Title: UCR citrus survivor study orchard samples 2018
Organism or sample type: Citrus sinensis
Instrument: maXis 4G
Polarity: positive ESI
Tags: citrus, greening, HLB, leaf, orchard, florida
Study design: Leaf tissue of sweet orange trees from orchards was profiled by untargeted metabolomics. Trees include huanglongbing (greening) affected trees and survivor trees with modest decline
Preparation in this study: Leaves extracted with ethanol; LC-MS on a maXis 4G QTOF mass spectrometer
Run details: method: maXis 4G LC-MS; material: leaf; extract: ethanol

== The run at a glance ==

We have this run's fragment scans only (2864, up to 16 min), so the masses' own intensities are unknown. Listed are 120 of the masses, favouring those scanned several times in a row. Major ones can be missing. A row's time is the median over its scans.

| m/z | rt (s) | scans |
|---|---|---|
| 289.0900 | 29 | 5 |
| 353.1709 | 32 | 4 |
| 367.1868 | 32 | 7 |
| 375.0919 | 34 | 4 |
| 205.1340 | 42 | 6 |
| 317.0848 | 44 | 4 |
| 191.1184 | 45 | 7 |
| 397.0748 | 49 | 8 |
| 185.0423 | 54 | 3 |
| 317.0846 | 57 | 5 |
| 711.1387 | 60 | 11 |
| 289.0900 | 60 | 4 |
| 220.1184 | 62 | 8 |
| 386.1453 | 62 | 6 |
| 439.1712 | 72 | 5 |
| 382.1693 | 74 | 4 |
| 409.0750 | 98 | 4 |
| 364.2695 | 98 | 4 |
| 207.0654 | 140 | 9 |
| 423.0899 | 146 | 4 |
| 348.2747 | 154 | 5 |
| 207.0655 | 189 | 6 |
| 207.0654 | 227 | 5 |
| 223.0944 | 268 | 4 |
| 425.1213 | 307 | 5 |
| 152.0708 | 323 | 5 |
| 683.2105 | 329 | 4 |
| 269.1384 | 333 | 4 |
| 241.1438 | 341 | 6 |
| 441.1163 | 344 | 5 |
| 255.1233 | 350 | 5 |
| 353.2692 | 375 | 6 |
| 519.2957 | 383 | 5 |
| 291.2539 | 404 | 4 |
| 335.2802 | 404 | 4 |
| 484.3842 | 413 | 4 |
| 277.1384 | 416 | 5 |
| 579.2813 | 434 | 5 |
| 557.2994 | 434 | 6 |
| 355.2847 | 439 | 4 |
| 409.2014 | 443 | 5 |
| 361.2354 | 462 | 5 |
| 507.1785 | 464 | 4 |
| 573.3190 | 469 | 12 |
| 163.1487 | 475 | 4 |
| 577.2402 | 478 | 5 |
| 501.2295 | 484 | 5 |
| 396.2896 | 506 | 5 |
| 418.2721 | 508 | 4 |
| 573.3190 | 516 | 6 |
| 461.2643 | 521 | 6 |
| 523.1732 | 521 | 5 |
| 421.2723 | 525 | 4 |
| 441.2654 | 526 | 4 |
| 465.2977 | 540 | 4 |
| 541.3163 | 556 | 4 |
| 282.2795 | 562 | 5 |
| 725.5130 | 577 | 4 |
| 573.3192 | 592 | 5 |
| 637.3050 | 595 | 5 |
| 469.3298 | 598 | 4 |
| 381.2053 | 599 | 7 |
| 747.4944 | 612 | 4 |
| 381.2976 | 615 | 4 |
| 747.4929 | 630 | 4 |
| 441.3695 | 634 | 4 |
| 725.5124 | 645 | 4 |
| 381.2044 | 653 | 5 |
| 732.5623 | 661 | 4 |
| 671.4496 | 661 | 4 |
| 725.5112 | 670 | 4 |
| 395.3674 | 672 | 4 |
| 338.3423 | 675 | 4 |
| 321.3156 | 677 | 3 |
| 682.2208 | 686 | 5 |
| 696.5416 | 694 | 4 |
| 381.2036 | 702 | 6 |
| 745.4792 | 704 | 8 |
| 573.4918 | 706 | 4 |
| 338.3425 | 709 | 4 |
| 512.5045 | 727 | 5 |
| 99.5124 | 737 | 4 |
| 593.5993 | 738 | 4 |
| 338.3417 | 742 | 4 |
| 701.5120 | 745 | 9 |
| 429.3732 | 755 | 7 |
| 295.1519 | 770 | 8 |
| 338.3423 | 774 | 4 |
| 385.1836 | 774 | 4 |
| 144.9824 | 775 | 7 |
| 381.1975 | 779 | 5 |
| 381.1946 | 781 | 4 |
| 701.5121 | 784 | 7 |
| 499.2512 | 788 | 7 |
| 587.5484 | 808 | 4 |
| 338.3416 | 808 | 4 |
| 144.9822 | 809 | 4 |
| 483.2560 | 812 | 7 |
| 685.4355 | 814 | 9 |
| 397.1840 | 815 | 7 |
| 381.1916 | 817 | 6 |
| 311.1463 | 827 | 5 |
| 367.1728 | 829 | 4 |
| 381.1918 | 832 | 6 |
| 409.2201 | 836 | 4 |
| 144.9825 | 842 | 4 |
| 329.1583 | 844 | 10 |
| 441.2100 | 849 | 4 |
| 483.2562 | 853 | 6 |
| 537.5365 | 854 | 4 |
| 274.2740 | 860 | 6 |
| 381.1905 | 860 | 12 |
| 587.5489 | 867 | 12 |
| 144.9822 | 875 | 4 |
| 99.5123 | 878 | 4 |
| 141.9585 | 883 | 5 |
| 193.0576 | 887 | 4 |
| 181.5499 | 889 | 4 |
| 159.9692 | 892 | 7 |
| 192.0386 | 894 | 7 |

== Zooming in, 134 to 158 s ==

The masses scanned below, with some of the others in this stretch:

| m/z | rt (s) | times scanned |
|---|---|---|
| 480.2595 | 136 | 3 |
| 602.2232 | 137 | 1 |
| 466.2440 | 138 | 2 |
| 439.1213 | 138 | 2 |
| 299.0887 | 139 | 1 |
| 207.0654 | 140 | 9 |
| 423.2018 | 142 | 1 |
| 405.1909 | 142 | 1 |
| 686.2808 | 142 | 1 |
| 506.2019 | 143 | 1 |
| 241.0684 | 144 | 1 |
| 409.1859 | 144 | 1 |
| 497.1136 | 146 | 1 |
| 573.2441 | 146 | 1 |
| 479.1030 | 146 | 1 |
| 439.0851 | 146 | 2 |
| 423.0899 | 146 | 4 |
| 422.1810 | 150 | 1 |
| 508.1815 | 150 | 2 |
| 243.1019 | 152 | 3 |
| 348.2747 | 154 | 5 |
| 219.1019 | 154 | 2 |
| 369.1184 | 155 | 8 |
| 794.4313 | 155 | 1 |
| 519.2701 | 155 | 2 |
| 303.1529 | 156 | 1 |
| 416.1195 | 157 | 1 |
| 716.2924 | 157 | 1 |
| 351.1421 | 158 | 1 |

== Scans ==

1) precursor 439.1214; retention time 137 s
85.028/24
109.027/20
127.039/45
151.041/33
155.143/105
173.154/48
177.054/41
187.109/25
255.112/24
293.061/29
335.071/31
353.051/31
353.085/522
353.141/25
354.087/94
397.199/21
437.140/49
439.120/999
C18H24NaO11+; most likely C18H24O11 as [M+Na]+. No structure assigned. Class: Tannins.
Chance of each structure for C18H24O11 [M+Na]+: COc1cc(C(=O)OCC2OC(OC(C)(C)C(=O)O)C(O)C(O)C2O)ccc1O (in silico) 0.22; other 0.78
Peak formulas, by exact mass: 439.120 = precursor; 187.109 = C11H16NaO+; 177.054 = C10H9O3+; 173.154 = C10H21O2+; 155.143 = C10H19O+; 127.039 = C6H7O3+; 85.028 = C4H5O2+

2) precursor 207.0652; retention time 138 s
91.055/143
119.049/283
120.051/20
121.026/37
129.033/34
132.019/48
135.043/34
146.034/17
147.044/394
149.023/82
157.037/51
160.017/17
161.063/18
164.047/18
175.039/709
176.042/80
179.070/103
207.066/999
Composition C11H11O4+; not identified further. Class: Cinnamic acids and derivatives.
Peak formulas, by exact mass: 207.066 = precursor; 179.070 = C10H11O3+; 175.039 = C10H7O3+; 149.023 = C8H5O3+; 147.044 = C9H7O2+; 119.049 = C8H7O+; 91.055 = C7H7+

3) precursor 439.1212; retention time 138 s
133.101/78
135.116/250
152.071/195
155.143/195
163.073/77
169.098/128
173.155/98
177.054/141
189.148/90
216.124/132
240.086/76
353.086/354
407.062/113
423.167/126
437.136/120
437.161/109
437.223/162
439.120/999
Best ion formula, uncertain: C18H24NaO11+.

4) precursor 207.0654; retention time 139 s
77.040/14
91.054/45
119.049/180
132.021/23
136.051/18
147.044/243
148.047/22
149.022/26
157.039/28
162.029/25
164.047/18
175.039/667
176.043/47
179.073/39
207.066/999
Composition C11H11O4+; not identified further.
Peak formulas, by exact mass: 207.066 = precursor; 175.039 = C10H7O3+; 147.044 = C9H7O2+; 119.049 = C8H7O+; 91.054 = C7H7+

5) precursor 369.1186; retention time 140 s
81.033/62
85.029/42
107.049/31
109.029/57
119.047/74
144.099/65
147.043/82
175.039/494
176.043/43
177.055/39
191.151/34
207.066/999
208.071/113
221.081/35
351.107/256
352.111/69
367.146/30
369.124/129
Composition C17H21O9+; not identified further. Class: Cinnamic acids and derivatives.
Peak formulas, by exact mass: 351.107 = C17H19O8+; 207.066 = C11H11O4+; 175.039 = C10H7O3+; 109.029 = C6H5O2+; 85.029 = C4H5O2+; 81.033 = C5H5O+

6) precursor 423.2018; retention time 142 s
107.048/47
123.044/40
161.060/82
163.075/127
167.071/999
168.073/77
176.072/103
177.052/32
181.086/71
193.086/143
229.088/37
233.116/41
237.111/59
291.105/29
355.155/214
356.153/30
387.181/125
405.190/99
Tentatively 5,5'-Dimethoxysecoisolariciresinol, COc1cc(CC(CO)C(CO)Cc2cc(OC)c(O)c(OC)c2)cc(OC)c1O (C22H30O8, [M+H]+).
Chance of each structure for C22H30O8 [M+H]+: 5,5'-Dimethoxysecoisolariciresinol, COc1cc(CC(CO)C(CO)Cc2cc(OC)c(O)c(OC)c2)cc(OC)c1O 0.56; other 0.44
Peak formulas, by exact mass: 405.190 = C22H29O7+; 387.181 = C22H27O6+; 355.155 = C21H23O5+; 193.086 = C11H13O3+; 181.086 = C10H13O3+; 167.071 = C9H11O3+; 163.075 = C10H11O2+; 161.060 = C10H9O2+; 123.044 = C7H7O2+

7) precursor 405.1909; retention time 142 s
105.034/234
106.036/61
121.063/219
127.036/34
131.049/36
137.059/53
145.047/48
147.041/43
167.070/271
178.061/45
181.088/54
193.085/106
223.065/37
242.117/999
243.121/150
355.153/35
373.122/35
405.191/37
Appears at about the same time as scan 6, and together they fit one molecule, C22H30O8, as [M+H]+ there and [M+H-H2O]+ here. That would make the ion C22H29O7+.

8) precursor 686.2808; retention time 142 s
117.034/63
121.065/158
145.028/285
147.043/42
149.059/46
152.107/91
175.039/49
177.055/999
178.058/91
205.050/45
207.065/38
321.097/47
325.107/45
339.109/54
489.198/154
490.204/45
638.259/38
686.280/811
Best ion formula, uncertain: C35H44NO13+.
Peak formulas, by exact mass: 686.280 = precursor; 489.198 = C22H33O12+; 339.109 = C16H19O8+; 325.107 = C19H17O5+; 321.097 = C16H17O7+; 205.050 = C11H9O4+; 177.055 = C10H9O3+; 175.039 = C10H7O3+; 152.107 = C9H14NO+; 149.059 = C9H9O2+; 147.043 = C9H7O2+; 145.028 = C9H5O2+; 121.065 = C8H9O+; 117.034 = C8H5O+

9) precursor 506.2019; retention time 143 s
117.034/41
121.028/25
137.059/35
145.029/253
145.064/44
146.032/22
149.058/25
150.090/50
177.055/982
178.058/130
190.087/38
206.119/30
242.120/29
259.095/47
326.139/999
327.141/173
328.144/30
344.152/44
Best ion formula, uncertain: C25H32NO10+.
Peak formulas, by exact mass: 326.139 = C19H20NO4+; 177.055 = C10H9O3+; 145.064 = C10H9O+; 145.029 = C9H5O2+; 117.034 = C8H5O+

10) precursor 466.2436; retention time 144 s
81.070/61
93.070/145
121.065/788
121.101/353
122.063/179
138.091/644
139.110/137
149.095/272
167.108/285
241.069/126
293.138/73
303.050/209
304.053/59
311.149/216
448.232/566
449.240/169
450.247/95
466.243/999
C24H36NO8+; most likely C24H35NO8 as [M+H]+. No structure assigned.
Peak formulas, by exact mass: 466.243 = precursor; 449.240 = C24H35NO7+•; 448.232 = C24H34NO7+; 311.149 = C16H23O6+; 293.138 = C16H21O5+; 167.108 = C10H15O2+; 149.095 = C10H13O+; 138.091 = C8H12NO+; 121.101 = C9H13+; 121.065 = C8H9O+; 93.070 = C7H9+; 81.070 = C6H9+

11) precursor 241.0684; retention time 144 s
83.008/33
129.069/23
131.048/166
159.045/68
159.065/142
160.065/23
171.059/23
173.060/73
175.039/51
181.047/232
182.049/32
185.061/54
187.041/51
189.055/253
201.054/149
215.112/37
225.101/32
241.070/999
Best ion formula, uncertain: C9H14NaO6+.

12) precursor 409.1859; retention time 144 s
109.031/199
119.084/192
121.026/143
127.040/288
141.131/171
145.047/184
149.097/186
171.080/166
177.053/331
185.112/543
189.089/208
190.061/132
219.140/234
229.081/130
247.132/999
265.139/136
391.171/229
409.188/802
Composition C21H29O8+; not identified further. A better scan would help confirm this.

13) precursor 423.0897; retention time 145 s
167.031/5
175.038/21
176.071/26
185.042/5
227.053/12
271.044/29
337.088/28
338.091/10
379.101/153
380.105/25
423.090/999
C17H20NaO11+; most likely C17H20O11 as [M+Na]+. No structure assigned.
Chance of each structure for C17H20O11 [M+Na]+: COC(=O)c1ccccc1OC1OC(COC(=O)CC(=O)O)C(O)C(O)C1O (in silico) 0.21; other 0.79
Peak formulas, by exact mass: 423.090 = precursor; 379.101 = C16H20NaO9+; 337.088 = C14H18NaO8+; 271.044 = C11H11O8+; 227.053 = C8H12NaO6+; 175.038 = C8H8NaO3+

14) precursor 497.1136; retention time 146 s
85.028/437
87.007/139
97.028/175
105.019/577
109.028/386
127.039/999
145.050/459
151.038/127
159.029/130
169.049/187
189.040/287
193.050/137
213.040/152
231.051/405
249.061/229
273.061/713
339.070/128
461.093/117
Best ion formula, uncertain: C18H25O16+.
Peak formulas, by exact mass: 461.093 = C18H21O14+; 339.070 = C15H15O9+; 273.061 = C11H13O8+; 249.061 = C9H13O8+; 231.051 = C9H11O7+; 213.040 = C9H9O6+; 193.050 = C10H9O4+; 189.040 = C7H9O6+; 169.049 = C8H9O4+; 159.029 = C6H7O5+; 151.038 = C8H7O3+; 145.050 = C6H9O4+; 127.039 = C6H7O3+; 109.028 = C6H5O2+; 105.019 = C3H5O4+; 97.028 = C5H5O2+; 87.007 = C3H3O3+; 85.028 = C4H5O2+

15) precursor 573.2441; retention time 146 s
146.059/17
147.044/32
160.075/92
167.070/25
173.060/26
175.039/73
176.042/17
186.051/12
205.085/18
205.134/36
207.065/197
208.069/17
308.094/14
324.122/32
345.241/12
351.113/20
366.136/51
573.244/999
C29H37N2O10+; most likely C29H36N2O10 as [M+H]+. No structure assigned.
Peak formulas, by exact mass: 573.244 = precursor; 324.122 = C19H18NO4+; 207.065 = C11H11O4+; 205.134 = C12H17N2O+; 175.039 = C10H7O3+; 173.060 = C11H9O2+; 167.070 = C9H11O3+; 160.075 = C10H10NO+; 147.044 = C9H7O2+; 146.059 = C9H8NO+

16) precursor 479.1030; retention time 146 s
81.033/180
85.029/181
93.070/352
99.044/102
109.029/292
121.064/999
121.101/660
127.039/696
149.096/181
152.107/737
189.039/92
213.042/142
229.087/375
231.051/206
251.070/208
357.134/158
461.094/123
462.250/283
Best ion formula, uncertain: C18H23O15+. Another ion of the same compound would help confirm this.
Peak formulas, by exact mass: 461.094 = C18H21O14+; 251.070 = C16H11O3+; 231.051 = C9H11O7+; 229.087 = C14H13O3+; 189.039 = C7H9O6+; 149.096 = C10H13O+; 127.039 = C6H7O3+; 121.101 = C9H13+; 121.064 = C8H9O+; 109.029 = C6H5O2+; 99.044 = C5H7O2+; 93.070 = C7H9+; 85.029 = C4H5O2+; 81.033 = C5H5O+

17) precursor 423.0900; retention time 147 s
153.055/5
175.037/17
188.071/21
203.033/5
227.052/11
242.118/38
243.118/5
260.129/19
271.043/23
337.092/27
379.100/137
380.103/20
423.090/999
C17H20NaO11+; most likely C17H20O11 as [M+Na]+. No structure assigned.
Peak formulas, by exact mass: 423.090 = precursor; 379.100 = C16H20NaO9+; 337.092 = C16H17O8+; 271.043 = C9H12NaO8+; 227.052 = C8H12NaO6+; 175.037 = C8H8NaO3+

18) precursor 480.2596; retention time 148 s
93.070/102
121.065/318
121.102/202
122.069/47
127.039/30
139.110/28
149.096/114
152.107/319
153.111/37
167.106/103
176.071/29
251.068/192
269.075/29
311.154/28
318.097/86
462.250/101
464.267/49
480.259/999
C25H38NO8+; most likely C25H37NO8 as [M+H]+. No structure assigned.
Peak formulas, by exact mass: 480.259 = precursor; 462.250 = C25H36NO7+; 176.071 = C10H10NO2+; 167.106 = C10H15O2+; 152.107 = C9H14NO+; 149.096 = C10H13O+; 127.039 = C6H7O3+; 121.102 = C9H13+; 121.065 = C8H9O+; 93.070 = C7H9+

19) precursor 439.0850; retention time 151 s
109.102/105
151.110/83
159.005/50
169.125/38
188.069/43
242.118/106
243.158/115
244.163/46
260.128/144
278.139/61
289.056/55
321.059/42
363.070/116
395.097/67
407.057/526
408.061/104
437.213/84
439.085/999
Best ion formula, uncertain: C17H20NaO12+. A better scan would help confirm this.

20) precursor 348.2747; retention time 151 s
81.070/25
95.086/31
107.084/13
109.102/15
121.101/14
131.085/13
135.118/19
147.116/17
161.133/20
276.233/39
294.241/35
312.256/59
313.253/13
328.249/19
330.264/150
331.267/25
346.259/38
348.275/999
C18H38NO5+; most likely C18H37NO5 as [M+H]+. No structure assigned.
Peak formulas, by exact mass: 348.275 = precursor; 330.264 = C18H36NO4+; 276.233 = C18H30NO+; 161.133 = C12H17+; 147.116 = C11H15+; 135.118 = C10H15+; 131.085 = C10H11+; 121.101 = C9H13+; 109.102 = C8H13+; 95.086 = C7H11+; 81.070 = C6H9+

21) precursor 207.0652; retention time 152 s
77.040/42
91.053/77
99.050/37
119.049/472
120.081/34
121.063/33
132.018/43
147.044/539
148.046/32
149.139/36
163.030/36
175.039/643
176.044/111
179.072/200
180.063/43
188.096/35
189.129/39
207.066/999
Composition C11H11O4+; not identified further. A better scan would help confirm this.
Peak formulas, by exact mass: 207.066 = precursor; 175.039 = C10H7O3+; 147.044 = C9H7O2+; 119.049 = C8H7O+

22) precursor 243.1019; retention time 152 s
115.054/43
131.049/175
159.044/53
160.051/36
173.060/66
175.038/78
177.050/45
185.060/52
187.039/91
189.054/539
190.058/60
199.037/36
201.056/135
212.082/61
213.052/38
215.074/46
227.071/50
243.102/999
Composition C15H15O3+; not identified further. Class: Coumarins and derivatives.
Peak formulas, by exact mass: 243.102 = precursor; 227.071 = C14H11O3+; 201.056 = C12H9O3+; 189.054 = C11H9O3+; 187.039 = C11H7O3+; 185.060 = C12H9O2+; 173.060 = C11H9O2+; 159.044 = C10H7O2+; 131.049 = C9H7O+; 115.054 = C9H7+

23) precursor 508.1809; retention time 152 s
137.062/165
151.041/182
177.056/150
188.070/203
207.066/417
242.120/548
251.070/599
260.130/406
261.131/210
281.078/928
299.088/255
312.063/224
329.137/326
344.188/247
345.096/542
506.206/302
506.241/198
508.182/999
Composition C24H30NO11+; not identified further. A better scan would help confirm this.

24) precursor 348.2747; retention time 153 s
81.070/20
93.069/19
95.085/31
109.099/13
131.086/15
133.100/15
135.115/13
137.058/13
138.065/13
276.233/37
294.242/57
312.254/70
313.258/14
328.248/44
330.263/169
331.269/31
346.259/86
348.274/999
C18H38NO5+; most likely C18H37NO5 as [M+H]+. No structure assigned.
Peak formulas, by exact mass: 348.274 = precursor; 330.263 = C18H36NO4+; 312.254 = C18H34NO3+; 294.242 = C18H32NO2+; 276.233 = C18H30NO+; 131.086 = C10H11+; 95.085 = C7H11+; 93.069 = C7H9+; 81.070 = C6H9+

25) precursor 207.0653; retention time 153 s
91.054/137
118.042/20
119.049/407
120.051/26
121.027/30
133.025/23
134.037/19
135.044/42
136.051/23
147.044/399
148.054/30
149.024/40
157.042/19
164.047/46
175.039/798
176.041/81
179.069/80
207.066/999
Composition C11H11O4+; not identified further. Possibly formed in the source.
Peak formulas, by exact mass: 207.066 = precursor; 175.039 = C10H7O3+; 149.024 = C8H5O3+; 147.044 = C9H7O2+; 135.044 = C8H7O2+; 119.049 = C8H7O+; 91.054 = C7H7+

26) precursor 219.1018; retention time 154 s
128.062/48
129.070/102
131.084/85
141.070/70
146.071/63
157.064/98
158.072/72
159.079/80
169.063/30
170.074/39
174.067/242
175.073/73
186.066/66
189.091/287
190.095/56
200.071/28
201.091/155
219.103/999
C13H15O3+; most likely C13H14O3 as [M+H]+. No structure assigned. A better scan would help confirm this.
Peak formulas, by exact mass: 219.103 = precursor; 201.091 = C13H13O2+; 189.091 = C12H13O2+; 174.067 = C11H10O2+•; 170.074 = C12H10O+•; 158.072 = C11H10O+•; 157.064 = C11H9O+; 141.070 = C11H9+; 129.070 = C10H9+; 128.062 = C10H8+•

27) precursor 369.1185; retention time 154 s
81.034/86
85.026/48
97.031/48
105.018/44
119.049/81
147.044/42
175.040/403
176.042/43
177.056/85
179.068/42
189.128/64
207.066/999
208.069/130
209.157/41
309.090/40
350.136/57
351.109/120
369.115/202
Composition C17H21O9+; not identified further. Class: Cinnamic acids and derivatives.
Peak formulas, by exact mass: 369.115 = precursor; 207.066 = C11H11O4+; 189.128 = C13H17O+; 175.040 = C10H7O3+; 147.044 = C9H7O2+; 119.049 = C8H7O+; 105.018 = C3H5O4+; 81.034 = C5H5O+

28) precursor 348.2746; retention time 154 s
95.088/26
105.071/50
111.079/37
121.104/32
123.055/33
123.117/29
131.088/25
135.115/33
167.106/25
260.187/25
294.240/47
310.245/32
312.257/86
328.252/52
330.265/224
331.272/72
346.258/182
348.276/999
Best ion formula, uncertain: C18H38NO5+.

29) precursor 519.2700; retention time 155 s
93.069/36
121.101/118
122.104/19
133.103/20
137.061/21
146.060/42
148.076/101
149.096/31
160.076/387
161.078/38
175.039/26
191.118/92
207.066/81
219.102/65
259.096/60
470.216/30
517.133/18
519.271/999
C27H39N2O8+; most likely C27H38N2O8 as [M+H]+. No structure assigned. A better scan would help confirm this.
Peak formulas, by exact mass: 519.271 = precursor; 470.216 = C26H32NO7+; 259.096 = C15H15O4+; 219.102 = C13H15O3+; 207.066 = C11H11O4+; 191.118 = C11H15N2O+; 175.039 = C10H7O3+; 160.076 = C10H10NO+; 149.096 = C10H13O+; 148.076 = C9H10NO+; 146.060 = C9H8NO+; 121.101 = C9H13+; 93.069 = C7H9+

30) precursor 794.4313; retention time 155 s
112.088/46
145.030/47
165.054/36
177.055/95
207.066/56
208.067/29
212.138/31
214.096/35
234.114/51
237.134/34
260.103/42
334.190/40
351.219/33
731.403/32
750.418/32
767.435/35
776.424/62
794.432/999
Neutral losses: H2O to 776.424.

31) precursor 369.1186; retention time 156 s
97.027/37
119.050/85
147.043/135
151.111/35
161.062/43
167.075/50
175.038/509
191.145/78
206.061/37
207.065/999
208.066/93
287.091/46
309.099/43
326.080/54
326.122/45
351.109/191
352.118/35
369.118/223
Composition C17H21O9+; not identified further.
Peak formulas, by exact mass: 369.118 = precursor; 351.109 = C17H19O8+; 287.091 = C16H15O5+; 207.065 = C11H11O4+; 175.038 = C10H7O3+; 147.043 = C9H7O2+; 119.050 = C8H7O+

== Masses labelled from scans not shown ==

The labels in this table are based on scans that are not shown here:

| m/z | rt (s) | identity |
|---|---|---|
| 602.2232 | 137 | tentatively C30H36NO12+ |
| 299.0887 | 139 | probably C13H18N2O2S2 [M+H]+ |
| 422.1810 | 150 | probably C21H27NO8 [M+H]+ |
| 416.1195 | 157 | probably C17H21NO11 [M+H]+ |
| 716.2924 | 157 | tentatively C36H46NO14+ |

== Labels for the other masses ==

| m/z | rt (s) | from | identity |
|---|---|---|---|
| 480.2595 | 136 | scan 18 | probably C25H37NO8 [M+H]+ |
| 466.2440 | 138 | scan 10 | probably C24H35NO8 [M+H]+ |
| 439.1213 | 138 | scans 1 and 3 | probably C18H24O11 [M+Na]+ |
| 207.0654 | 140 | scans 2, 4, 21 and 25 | C11H11O4+ |
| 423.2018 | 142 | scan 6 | tentatively 5,5'-Dimethoxysecoisolariciresinol, C22H30O8 [M+H]+ |
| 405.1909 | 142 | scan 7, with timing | probably [M+H-H2O]+ of the molecule that gives 423.2018 (tentatively 5,5'-Dimethoxysecoisolariciresinol) |
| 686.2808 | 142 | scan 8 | tentatively C35H44NO13+ |
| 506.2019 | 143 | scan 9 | tentatively C25H32NO10+ |
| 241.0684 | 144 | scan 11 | tentatively C9H14NaO6+ |
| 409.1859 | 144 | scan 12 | probably C21H29O8+ |
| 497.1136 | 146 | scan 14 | tentatively C18H25O16+ |
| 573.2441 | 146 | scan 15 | probably C29H36N2O10 [M+H]+ |
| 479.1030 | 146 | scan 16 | tentatively C18H23O15+ |
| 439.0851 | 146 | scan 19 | tentatively C17H20NaO12+ |
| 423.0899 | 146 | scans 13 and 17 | probably C17H20O11 [M+Na]+ |
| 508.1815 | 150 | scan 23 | probably C24H30NO11+ |
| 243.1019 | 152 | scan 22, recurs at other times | C15H15O3+ (perhaps background, or a peak's tail) |
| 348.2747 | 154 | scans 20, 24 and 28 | probably C18H37NO5 [M+H]+ |
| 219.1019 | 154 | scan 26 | probably C13H14O3 [M+H]+ |
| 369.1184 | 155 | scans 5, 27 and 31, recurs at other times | C17H21O9+ (perhaps background, or a peak's tail) |
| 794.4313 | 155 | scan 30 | not assigned |
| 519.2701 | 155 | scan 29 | probably C27H38N2O8 [M+H]+ |
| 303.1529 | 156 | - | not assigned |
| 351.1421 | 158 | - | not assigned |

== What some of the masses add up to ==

- At 142 s, 2 masses probably come from one molecule, tentatively 5,5'-Dimethoxysecoisolariciresinol (C22H30O8): 423.2018 [M+H]+ and 405.1909 [M+H-H2O]+.